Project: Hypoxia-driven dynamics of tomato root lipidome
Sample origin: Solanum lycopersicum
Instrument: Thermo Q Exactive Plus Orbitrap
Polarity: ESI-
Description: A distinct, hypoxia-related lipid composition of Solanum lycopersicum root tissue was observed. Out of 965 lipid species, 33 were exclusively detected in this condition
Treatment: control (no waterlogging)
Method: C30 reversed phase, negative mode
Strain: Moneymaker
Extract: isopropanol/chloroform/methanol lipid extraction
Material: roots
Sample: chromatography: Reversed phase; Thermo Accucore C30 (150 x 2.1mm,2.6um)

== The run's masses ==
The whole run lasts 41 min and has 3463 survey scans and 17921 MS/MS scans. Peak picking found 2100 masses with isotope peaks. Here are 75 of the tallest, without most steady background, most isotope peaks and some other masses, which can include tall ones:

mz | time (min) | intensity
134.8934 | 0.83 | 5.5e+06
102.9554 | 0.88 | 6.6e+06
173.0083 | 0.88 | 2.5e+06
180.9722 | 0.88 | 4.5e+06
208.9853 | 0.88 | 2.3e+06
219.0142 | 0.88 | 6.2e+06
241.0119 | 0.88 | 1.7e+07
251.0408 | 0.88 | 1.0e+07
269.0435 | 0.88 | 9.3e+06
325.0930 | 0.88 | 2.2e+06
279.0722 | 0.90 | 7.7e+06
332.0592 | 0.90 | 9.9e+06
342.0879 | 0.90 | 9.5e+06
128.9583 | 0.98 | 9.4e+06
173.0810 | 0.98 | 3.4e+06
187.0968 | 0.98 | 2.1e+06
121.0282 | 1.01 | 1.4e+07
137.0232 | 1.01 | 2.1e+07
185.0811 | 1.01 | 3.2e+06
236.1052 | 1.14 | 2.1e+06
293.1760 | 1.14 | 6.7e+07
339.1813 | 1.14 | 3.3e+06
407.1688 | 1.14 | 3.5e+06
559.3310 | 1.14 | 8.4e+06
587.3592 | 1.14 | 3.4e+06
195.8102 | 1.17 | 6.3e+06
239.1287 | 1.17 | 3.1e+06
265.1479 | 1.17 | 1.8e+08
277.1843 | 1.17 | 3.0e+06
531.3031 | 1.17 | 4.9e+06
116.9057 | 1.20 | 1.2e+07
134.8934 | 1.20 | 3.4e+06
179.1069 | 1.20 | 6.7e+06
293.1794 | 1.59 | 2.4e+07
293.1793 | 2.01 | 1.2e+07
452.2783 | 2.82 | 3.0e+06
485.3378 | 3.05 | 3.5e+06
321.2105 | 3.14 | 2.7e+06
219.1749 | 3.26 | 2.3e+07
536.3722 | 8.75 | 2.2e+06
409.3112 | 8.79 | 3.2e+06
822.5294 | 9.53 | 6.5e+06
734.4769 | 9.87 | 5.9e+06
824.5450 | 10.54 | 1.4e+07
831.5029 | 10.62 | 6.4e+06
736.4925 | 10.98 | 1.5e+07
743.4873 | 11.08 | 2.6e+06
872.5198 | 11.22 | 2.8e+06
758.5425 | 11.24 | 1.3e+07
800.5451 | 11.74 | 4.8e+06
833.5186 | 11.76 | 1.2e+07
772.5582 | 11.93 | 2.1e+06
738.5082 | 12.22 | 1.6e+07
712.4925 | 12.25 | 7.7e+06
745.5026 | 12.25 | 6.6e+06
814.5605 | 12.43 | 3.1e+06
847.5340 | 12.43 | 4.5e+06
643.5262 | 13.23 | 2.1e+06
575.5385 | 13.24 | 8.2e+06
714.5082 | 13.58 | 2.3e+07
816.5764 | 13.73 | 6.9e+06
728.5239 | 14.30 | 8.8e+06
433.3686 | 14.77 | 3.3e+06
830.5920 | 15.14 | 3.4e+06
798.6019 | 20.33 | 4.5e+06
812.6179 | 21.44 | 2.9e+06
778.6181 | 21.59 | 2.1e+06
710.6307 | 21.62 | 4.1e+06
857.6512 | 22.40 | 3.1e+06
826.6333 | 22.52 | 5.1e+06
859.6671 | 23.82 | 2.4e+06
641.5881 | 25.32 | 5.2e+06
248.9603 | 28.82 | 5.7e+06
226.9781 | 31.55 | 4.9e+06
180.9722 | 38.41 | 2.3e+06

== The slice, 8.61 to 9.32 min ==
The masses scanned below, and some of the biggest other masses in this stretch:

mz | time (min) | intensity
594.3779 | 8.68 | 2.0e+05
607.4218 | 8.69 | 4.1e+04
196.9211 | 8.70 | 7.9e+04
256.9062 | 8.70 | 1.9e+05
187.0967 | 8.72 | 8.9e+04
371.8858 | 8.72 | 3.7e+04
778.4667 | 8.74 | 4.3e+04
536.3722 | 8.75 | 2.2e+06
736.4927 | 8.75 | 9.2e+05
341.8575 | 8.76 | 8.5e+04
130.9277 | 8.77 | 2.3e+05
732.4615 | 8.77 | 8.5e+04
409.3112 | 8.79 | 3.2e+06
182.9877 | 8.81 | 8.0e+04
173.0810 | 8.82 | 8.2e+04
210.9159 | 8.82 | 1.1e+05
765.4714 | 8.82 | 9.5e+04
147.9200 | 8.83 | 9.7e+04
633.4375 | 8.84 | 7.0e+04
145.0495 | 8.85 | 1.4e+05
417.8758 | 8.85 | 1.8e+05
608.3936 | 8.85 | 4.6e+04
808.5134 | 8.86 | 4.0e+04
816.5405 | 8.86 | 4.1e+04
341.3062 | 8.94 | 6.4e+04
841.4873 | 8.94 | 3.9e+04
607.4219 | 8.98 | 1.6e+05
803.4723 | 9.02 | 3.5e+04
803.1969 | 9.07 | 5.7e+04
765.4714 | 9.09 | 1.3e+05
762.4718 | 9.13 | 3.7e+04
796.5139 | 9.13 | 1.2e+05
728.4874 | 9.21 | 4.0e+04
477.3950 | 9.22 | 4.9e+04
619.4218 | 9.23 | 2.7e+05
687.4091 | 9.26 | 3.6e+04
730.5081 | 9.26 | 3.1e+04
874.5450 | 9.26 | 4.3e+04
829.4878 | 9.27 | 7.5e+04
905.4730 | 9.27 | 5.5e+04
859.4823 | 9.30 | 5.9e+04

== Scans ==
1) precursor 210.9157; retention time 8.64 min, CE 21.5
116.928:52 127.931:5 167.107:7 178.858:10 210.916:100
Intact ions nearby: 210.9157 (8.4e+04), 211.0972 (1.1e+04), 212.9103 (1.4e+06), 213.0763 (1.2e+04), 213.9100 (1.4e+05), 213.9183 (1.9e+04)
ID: Reads as inorganic or metal-containing ion. A better scan would help confirm this. Confidence 0.78.

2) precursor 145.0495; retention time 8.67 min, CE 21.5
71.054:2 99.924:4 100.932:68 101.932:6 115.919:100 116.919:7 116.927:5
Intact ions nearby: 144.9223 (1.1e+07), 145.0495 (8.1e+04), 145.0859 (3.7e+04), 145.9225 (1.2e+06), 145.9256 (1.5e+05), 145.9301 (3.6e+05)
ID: Reads as inorganic or metal-containing ion. Confidence 0.80. The spectrum may be mixed.

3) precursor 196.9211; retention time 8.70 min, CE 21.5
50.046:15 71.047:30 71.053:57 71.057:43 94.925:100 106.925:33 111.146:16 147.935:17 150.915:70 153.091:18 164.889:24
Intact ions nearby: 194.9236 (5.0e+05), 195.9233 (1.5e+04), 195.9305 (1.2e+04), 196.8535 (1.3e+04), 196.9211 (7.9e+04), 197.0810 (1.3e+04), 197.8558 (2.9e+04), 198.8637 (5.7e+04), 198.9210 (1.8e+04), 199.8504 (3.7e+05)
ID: Reads as inorganic or metal-containing ion. Confidence 0.80.

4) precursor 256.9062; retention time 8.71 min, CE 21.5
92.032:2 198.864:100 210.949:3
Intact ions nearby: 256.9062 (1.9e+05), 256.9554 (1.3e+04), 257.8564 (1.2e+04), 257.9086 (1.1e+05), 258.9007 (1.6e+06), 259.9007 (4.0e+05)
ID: Reads as inorganic or metal-containing ion. A better scan would help confirm this. Confidence 0.78.

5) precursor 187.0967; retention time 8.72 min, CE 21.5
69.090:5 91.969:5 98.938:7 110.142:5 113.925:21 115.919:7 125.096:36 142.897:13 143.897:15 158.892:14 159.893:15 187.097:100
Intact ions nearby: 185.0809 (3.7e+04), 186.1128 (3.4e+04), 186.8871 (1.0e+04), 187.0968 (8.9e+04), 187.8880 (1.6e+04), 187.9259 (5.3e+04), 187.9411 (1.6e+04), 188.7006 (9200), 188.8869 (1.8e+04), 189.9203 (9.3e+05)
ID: Reads as inorganic or metal-containing ion. A better scan would help confirm this. Confidence 0.78.

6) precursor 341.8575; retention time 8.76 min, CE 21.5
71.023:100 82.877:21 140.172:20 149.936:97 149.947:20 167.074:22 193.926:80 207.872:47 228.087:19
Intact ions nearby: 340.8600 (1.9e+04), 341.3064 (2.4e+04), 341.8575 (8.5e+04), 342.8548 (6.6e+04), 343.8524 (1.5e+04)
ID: Reads as inorganic or metal-containing ion. A better scan would help confirm this. Confidence 0.78.

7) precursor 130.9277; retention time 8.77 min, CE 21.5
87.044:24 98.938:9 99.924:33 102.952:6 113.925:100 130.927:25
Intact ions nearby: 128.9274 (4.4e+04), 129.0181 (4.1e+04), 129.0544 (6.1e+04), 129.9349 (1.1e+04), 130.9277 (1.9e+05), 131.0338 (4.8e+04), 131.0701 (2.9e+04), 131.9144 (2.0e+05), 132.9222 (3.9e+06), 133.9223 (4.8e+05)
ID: Reads as inorganic or metal-containing ion. Confidence 0.80.

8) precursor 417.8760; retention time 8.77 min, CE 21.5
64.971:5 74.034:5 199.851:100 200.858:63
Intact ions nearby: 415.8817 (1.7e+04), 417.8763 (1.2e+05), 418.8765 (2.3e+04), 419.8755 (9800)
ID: Reads as inorganic or metal-containing ion. A better scan would help confirm this. Confidence 0.78.

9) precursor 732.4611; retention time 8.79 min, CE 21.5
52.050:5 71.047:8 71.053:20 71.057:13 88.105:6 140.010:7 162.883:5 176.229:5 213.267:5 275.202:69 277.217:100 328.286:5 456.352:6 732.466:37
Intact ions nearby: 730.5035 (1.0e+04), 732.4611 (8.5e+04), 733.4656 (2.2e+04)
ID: A weak lead: PE 36:7, C41H68NO8P, [M-H]-. A better scan would help confirm this. Confidence 0.66.
Peak assignments: m/z 732.466 C41H67NO8P- (precursor) | m/z 328.286 C19H38NO3- | m/z 277.217 C18H29O2- | m/z 275.202 C18H27O2-

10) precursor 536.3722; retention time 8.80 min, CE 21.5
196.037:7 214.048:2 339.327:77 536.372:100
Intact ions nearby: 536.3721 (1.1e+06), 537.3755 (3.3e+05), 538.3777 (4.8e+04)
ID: A weak lead: LPE 22:0, C27H56NO7P, [M-H]-. Confidence 0.67.
Peak assignments: m/z 536.372 C27H55NO7P- (precursor) | m/z 339.327 C22H43O2- | m/z 196.037 C5H11NO5P-

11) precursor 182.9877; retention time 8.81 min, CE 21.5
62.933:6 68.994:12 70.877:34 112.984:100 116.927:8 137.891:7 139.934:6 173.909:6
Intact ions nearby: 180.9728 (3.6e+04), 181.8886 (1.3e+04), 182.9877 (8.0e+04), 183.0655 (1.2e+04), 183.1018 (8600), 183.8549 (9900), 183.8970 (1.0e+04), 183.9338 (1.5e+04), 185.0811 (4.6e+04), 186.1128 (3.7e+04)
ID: Reads as inorganic or metal-containing ion. A better scan would help confirm this. Confidence 0.78.

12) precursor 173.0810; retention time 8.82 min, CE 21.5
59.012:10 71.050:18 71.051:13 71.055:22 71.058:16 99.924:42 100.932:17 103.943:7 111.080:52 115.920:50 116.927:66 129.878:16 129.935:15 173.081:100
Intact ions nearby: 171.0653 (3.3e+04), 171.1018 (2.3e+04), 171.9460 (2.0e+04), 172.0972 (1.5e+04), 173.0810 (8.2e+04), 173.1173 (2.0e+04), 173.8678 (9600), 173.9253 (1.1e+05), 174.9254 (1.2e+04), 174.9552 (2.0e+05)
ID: Reads as inorganic or metal-containing ion. A better scan would help confirm this. Confidence 0.78.

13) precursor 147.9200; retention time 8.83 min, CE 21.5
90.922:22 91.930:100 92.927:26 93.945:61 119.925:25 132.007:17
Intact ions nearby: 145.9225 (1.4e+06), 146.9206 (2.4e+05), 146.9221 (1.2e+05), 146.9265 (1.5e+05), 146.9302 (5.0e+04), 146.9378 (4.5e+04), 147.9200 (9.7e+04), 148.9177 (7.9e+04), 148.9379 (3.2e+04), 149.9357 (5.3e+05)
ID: Reads as inorganic or metal-containing ion. Confidence 0.80.

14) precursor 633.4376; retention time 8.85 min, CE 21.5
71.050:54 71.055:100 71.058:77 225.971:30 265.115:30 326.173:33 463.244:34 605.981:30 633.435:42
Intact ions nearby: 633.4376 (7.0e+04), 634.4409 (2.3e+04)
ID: Best ion formula, uncertain: C37H61O8-. A better scan would help confirm this. Much of the strong signal is not assigned to this ion.

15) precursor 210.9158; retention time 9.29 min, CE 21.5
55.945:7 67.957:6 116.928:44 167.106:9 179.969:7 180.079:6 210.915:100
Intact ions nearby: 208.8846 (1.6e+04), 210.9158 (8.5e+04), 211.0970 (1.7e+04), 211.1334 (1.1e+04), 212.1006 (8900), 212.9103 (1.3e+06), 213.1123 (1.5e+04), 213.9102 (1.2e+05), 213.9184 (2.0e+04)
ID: Reads as inorganic or metal-containing ion. Confidence 0.65.

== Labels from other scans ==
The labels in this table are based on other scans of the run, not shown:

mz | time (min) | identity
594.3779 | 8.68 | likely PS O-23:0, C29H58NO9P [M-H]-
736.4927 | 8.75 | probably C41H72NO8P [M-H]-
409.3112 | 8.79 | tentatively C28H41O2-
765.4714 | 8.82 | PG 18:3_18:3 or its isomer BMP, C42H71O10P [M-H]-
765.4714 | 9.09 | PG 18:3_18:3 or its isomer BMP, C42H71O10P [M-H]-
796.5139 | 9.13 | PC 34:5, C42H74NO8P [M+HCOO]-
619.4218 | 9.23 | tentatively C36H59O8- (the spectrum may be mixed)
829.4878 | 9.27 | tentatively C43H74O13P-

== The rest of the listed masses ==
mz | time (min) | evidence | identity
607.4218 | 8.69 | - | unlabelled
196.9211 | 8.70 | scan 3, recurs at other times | probably an inorganic or metal-containing ion (perhaps background, or a peak's tail)
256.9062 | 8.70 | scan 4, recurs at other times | probably an inorganic or metal-containing ion (perhaps background, or a peak's tail)
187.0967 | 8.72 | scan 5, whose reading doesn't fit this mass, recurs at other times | unlabelled (perhaps background, or a peak's tail)
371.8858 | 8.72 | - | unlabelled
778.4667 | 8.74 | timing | probably [M+HCOO]- of the molecule that gives 732.4615 (tentatively PE 36:7)
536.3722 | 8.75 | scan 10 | tentatively LPE 22:0, C27H56NO7P [M-H]-
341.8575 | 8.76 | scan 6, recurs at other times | probably an inorganic or metal-containing ion (perhaps background, or a peak's tail)
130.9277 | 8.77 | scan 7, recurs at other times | probably an inorganic or metal-containing ion (perhaps background, or a peak's tail)
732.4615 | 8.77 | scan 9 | tentatively PE 36:7, C41H68NO8P [M-H]-
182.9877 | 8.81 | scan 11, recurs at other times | probably an inorganic or metal-containing ion (perhaps background, or a peak's tail)
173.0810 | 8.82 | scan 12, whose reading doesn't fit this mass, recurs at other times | unlabelled (perhaps background, or a peak's tail)
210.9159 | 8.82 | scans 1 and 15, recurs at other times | probably an inorganic or metal-containing ion (perhaps background, or a peak's tail)
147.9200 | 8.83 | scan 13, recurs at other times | probably an inorganic or metal-containing ion (perhaps background, or a peak's tail)
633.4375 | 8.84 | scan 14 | tentatively C37H61O8- (the spectrum may be mixed)
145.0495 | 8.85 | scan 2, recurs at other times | probably an inorganic or metal-containing ion (perhaps background, or a peak's tail)
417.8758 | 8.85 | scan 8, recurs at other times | probably an inorganic or metal-containing ion (perhaps background, or a peak's tail)
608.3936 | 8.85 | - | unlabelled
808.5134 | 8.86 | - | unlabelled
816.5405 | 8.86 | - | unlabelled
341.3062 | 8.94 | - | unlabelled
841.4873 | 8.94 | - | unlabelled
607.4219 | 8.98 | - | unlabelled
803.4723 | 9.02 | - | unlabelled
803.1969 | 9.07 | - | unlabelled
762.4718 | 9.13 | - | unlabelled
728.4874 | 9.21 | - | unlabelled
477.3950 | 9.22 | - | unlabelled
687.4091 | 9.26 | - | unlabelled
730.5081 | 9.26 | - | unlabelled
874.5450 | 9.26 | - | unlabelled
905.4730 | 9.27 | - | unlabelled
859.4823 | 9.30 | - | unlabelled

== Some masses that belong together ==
- At 8.77 min, 2 masses probably come from one molecule, tentatively PE 36:7 (C41H68NO8P): 732.4615 [M-H]- and 778.4667 [M+HCOO]-.